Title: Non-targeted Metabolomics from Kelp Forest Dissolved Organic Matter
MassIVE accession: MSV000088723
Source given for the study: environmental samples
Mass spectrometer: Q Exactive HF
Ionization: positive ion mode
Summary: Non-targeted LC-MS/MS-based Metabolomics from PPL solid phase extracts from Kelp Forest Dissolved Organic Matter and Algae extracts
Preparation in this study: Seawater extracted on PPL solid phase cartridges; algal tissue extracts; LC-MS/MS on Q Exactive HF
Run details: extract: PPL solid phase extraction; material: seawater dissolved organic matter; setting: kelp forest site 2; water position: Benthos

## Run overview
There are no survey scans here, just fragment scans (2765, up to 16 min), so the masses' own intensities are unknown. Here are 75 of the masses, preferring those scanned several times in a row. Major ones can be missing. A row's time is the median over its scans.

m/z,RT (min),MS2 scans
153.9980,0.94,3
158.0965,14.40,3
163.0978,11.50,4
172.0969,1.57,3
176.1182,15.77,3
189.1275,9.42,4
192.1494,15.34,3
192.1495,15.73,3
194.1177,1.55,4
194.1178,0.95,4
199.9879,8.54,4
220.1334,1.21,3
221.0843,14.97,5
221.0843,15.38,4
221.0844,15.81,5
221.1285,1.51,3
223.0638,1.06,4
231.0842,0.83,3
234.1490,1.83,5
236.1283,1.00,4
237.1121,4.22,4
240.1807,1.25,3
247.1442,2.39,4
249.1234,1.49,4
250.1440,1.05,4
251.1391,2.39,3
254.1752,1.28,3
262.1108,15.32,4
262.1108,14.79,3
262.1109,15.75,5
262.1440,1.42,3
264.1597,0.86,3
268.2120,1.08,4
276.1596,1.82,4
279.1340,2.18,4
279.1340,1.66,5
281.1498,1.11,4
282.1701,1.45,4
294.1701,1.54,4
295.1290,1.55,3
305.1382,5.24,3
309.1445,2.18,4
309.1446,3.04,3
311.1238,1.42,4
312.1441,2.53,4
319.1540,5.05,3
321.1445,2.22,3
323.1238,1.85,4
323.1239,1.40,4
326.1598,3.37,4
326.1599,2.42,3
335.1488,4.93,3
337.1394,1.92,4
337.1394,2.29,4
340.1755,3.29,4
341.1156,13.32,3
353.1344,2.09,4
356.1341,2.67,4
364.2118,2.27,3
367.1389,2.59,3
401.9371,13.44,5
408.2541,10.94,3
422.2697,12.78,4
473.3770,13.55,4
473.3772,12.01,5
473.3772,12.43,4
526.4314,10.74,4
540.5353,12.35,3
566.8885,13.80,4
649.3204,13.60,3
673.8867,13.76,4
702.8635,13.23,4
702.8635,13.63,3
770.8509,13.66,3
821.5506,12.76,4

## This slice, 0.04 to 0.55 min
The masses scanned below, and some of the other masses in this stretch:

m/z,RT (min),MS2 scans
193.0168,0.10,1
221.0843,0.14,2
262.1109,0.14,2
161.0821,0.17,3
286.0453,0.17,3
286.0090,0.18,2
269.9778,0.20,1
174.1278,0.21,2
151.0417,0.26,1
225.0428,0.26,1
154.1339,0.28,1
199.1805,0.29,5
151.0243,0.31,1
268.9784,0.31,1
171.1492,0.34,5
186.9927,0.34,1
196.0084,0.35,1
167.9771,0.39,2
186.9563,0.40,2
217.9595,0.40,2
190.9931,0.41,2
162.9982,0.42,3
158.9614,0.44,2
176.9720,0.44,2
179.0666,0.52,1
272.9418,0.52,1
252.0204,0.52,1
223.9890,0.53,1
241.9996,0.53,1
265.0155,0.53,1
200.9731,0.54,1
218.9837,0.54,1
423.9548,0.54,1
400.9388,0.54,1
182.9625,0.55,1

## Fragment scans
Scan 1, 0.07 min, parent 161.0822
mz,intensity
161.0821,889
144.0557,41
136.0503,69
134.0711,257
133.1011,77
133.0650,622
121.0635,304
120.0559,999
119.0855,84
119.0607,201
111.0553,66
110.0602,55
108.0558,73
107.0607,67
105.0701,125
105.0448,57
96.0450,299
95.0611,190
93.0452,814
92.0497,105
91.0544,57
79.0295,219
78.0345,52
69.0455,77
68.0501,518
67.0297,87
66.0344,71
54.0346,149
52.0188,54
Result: Ion formula C8H9N4+; adduct and structure open.
Peak assignments:
m/z 52.0188 C3H2N+
m/z 54.0346 C3H4N+
m/z 66.0344 C4H4N+ loss of C4H5N3
m/z 67.0297 C3H3N2+ loss of C5H6N2
m/z 68.0501 C4H6N+ loss of C4H3N3
m/z 69.0455 C3H5N2+ loss of C5H4N2
m/z 78.0345 C5H4N+ loss of C3H5N3
m/z 79.0295 C4H3N2+ loss of C4H6N2
m/z 92.0497 C6H6N+ loss of C2H3N3
m/z 93.0452 C5H5N2+ loss of C3H4N2
m/z 95.0611 C5H7N2+ loss of C3H2N2
m/z 105.0448 C6H5N2+ loss of C2H4N2
m/z 107.0607 C6H7N2+ loss of C2H2N2
m/z 108.0558 C5H6N3+ loss of C3H3N
m/z 119.0607 C7H7N2+ loss of CH2N2
m/z 120.0559 C6H6N3+ loss of C2H3N
m/z 121.0635 C6H7N3+•
m/z 144.0557 C8H6N3+ loss of NH3
m/z 161.0821 C8H9N4+ (precursor)

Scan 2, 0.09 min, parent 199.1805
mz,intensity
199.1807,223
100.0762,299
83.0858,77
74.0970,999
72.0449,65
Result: Likely formula C11H22N2O ([M+H]+, ion C11H23N2O+). Likely class: Organic carbonic acids and derivatives.
Peak assignments:
m/z 72.0449 C3H6NO+
m/z 74.0970 C4H12N+
m/z 83.0858 C6H11+
m/z 100.0762 C5H10NO+ loss of C6H13N
m/z 199.1807 C11H23N2O+ (precursor)
Structure candidates for C11H22N2O [M+H]+, most likely first:
3-cyclohexyl-1,1-diethylurea, CCN(CC)C(=O)NC1CCCCC1: 0.20
not listed: 0.80

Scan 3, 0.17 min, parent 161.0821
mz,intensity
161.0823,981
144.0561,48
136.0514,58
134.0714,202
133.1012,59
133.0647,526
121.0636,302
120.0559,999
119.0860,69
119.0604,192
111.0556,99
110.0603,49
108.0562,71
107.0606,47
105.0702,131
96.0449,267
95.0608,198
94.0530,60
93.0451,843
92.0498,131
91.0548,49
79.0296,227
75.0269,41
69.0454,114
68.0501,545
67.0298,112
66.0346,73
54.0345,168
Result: Ion formula C8H9N4+; adduct and structure open.
Peak assignments:
m/z 54.0345 C3H4N+
m/z 66.0346 C4H4N+ loss of C4H5N3
m/z 67.0298 C3H3N2+ loss of C5H6N2
m/z 68.0501 C4H6N+ loss of C4H3N3
m/z 69.0454 C3H5N2+ loss of C5H4N2
m/z 79.0296 C4H3N2+ loss of C4H6N2
m/z 92.0498 C6H6N+ loss of C2H3N3
m/z 93.0451 C5H5N2+ loss of C3H4N2
m/z 95.0608 C5H7N2+ loss of C3H2N2
m/z 107.0606 C6H7N2+ loss of C2H2N2
m/z 108.0562 C5H6N3+ loss of C3H3N
m/z 119.0604 C7H7N2+ loss of CH2N2
m/z 120.0559 C6H6N3+ loss of C2H3N
m/z 121.0636 C6H7N3+•
m/z 133.0647 C7H7N3+•
m/z 134.0714 C7H8N3+ loss of HCN
m/z 144.0561 C8H6N3+ loss of NH3
m/z 161.0823 C8H9N4+ (precursor)

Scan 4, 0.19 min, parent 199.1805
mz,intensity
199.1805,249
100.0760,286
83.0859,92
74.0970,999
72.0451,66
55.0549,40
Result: Likely formula C11H22N2O ([M+H]+, ion C11H23N2O+). Likely class: Organic carbonic acids and derivatives.
Peak assignments:
m/z 55.0549 C4H7+
m/z 72.0451 C3H6NO+
m/z 74.0970 C4H12N+
m/z 83.0859 C6H11+
m/z 100.0760 C5H10NO+ loss of C6H13N
m/z 199.1805 C11H23N2O+ (precursor)
Structure candidates for C11H22N2O [M+H]+, most likely first:
3-cyclohexyl-1,1-diethylurea, CCN(CC)C(=O)NC1CCCCC1: 0.20
not listed: 0.80

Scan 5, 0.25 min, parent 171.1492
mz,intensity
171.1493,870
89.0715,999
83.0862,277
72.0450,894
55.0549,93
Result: Likely formula C9H18N2O ([M+H]+, ion C9H19N2O+).
Peak assignments:
m/z 55.0549 C4H7+
m/z 72.0450 C3H6NO+ loss of C6H13N
m/z 83.0862 C6H11+ loss of C3H8N2O
m/z 89.0715 C3H9N2O+ loss of C6H10
m/z 171.1493 C9H19N2O+ (precursor)
Structure candidates for C9H18N2O [M+H]+, most likely first:
3-Cyclohexyl-1,1-dimethylurea, CN(C)C(=O)NC1CCCCC1: 0.14
not listed: 0.86

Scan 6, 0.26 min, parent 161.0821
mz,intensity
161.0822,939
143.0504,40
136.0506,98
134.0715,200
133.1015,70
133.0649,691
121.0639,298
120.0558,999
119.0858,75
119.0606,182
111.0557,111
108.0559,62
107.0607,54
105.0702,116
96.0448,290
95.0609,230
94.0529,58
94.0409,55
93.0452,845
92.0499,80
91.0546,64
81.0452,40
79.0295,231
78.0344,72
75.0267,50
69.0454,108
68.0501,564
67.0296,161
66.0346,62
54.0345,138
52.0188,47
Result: Ion formula C8H9N4+; adduct and structure open.
Peak assignments:
m/z 52.0188 C3H2N+
m/z 54.0345 C3H4N+
m/z 66.0346 C4H4N+ loss of C4H5N3
m/z 67.0296 C3H3N2+ loss of C5H6N2
m/z 68.0501 C4H6N+ loss of C4H3N3
m/z 69.0454 C3H5N2+ loss of C5H4N2
m/z 78.0344 C5H4N+ loss of C3H5N3
m/z 79.0295 C4H3N2+ loss of C4H6N2
m/z 81.0452 C4H5N2+ loss of C4H4N2
m/z 92.0499 C6H6N+ loss of C2H3N3
m/z 93.0452 C5H5N2+ loss of C3H4N2
m/z 94.0409 C4H4N3+ loss of C4H5N
m/z 95.0609 C5H7N2+ loss of C3H2N2
m/z 107.0607 C6H7N2+ loss of C2H2N2
m/z 108.0559 C5H6N3+ loss of C3H3N
m/z 119.0606 C7H7N2+ loss of CH2N2
m/z 120.0558 C6H6N3+ loss of C2H3N
m/z 121.0639 C6H7N3+•
m/z 134.0715 C7H8N3+ loss of HCN
m/z 161.0822 C8H9N4+ (precursor)

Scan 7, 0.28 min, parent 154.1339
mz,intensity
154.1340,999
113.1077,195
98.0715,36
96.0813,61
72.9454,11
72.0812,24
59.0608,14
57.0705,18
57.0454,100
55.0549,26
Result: Ion formula C8H16N3+; adduct and structure open.
Peak assignments:
m/z 55.0549 C4H7+ loss of C4H9N3
m/z 57.0454 C2H5N2+ loss of C6H11N
m/z 57.0705 C4H9+ loss of C4H7N3
m/z 59.0608 C2H7N2+ loss of C6H9N
m/z 72.0812 C4H10N+ loss of C4H6N2
m/z 96.0813 C6H10N+ loss of C2H6N2
m/z 98.0715 C4H8N3+ loss of C4H8
m/z 113.1077 C6H13N2+ loss of C2H3N
m/z 154.1340 C8H16N3+ (precursor)

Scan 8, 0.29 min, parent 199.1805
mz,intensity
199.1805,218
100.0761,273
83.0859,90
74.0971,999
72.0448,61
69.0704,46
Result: Likely formula C11H22N2O ([M+H]+, ion C11H23N2O+). Likely class: Organic carbonic acids and derivatives.
Peak assignments:
m/z 69.0704 C5H9+
m/z 72.0448 C3H6NO+
m/z 74.0971 C4H12N+
m/z 83.0859 C6H11+
m/z 100.0761 C5H10NO+ loss of C6H13N
m/z 199.1805 C11H23N2O+ (precursor)
Structure candidates for C11H22N2O [M+H]+, most likely first:
3-cyclohexyl-1,1-diethylurea, CCN(CC)C(=O)NC1CCCCC1: 0.20
not listed: 0.80

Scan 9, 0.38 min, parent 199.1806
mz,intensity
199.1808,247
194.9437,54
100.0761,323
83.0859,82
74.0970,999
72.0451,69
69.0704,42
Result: Likely formula C11H22N2O ([M+H]+, ion C11H23N2O+). Likely class: Organic carbonic acids and derivatives.
Peak assignments:
m/z 69.0704 C5H9+
m/z 72.0451 C3H6NO+
m/z 74.0970 C4H12N+
m/z 83.0859 C6H11+
m/z 100.0761 C5H10NO+ loss of C6H13N
m/z 199.1808 C11H23N2O+ (precursor)
Structure candidates for C11H22N2O [M+H]+, most likely first:
3-cyclohexyl-1,1-diethylurea, CCN(CC)C(=O)NC1CCCCC1: 0.20
not listed: 0.80

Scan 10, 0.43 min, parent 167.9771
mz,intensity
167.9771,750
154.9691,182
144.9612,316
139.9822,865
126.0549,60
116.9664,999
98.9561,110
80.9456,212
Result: Likely inorganic or metal-containing ion.

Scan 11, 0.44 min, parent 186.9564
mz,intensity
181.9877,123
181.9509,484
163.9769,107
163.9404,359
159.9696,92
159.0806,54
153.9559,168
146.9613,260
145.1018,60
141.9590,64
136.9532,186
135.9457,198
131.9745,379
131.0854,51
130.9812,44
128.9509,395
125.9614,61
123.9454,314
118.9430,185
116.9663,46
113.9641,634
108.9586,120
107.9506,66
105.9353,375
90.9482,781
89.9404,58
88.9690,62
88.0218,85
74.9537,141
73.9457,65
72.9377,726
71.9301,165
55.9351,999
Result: Likely inorganic or metal-containing ion.

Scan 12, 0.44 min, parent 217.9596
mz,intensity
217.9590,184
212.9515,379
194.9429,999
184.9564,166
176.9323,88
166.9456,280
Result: Likely inorganic or metal-containing ion.

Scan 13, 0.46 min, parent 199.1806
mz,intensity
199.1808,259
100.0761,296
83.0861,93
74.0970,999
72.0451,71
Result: Likely formula C11H22N2O ([M+H]+, ion C11H23N2O+). Likely class: Organic carbonic acids and derivatives.
Peak assignments:
m/z 72.0451 C3H6NO+
m/z 74.0970 C4H12N+
m/z 83.0861 C6H11+
m/z 100.0761 C5H10NO+ loss of C6H13N
m/z 199.1808 C11H23N2O+ (precursor)
Structure candidates for C11H22N2O [M+H]+, most likely first:
3-cyclohexyl-1,1-diethylurea, CCN(CC)C(=O)NC1CCCCC1: 0.20
not listed: 0.80

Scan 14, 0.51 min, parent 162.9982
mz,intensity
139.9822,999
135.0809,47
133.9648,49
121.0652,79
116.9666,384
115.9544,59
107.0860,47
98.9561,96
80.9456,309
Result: Likely inorganic or metal-containing ion.

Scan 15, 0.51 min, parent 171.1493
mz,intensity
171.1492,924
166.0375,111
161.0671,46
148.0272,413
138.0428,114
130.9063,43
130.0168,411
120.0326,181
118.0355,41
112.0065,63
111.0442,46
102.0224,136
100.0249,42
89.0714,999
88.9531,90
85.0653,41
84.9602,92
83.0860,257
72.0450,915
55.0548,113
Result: Likely formula C9H18N2O ([M+H]+, ion C9H19N2O+).
Peak assignments:
m/z 55.0548 C4H7+
m/z 72.0450 C3H6NO+ loss of C6H13N
m/z 83.0860 C6H11+ loss of C3H8N2O
m/z 85.0653 C5H9O+ loss of C4H10N2
m/z 89.0714 C3H9N2O+ loss of C6H10
m/z 171.1492 C9H19N2O+ (precursor)

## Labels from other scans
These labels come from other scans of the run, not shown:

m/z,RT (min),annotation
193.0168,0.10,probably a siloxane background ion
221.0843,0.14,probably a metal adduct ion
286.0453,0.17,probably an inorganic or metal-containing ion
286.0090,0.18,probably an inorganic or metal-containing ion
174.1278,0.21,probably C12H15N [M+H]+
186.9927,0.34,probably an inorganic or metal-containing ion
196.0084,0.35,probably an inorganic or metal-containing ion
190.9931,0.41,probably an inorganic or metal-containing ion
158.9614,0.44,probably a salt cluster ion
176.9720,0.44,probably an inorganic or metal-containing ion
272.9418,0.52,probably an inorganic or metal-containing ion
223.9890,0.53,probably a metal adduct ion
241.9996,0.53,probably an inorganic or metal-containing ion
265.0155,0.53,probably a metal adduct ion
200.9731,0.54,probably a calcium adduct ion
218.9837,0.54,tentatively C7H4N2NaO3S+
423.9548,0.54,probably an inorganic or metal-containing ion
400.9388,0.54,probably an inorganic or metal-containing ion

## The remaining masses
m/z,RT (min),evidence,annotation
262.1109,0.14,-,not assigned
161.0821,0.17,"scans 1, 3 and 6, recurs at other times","C8H9N4+ (perhaps background, or a peak's tail)"
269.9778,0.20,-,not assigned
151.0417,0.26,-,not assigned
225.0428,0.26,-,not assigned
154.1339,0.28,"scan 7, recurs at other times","C8H16N3+ (perhaps background, or a peak's tail)"
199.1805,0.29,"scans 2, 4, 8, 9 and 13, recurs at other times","probably C11H22N2O [M+H]+ (perhaps background, or a peak's tail)"
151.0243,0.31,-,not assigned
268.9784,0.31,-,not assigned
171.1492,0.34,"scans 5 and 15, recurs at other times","probably C9H18N2O [M+H]+ (perhaps background, or a peak's tail)"
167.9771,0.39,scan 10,probably an inorganic or metal-containing ion
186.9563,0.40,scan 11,probably an inorganic or metal-containing ion
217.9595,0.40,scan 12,probably an inorganic or metal-containing ion
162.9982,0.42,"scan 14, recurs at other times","probably an inorganic or metal-containing ion (perhaps background, or a peak's tail)"
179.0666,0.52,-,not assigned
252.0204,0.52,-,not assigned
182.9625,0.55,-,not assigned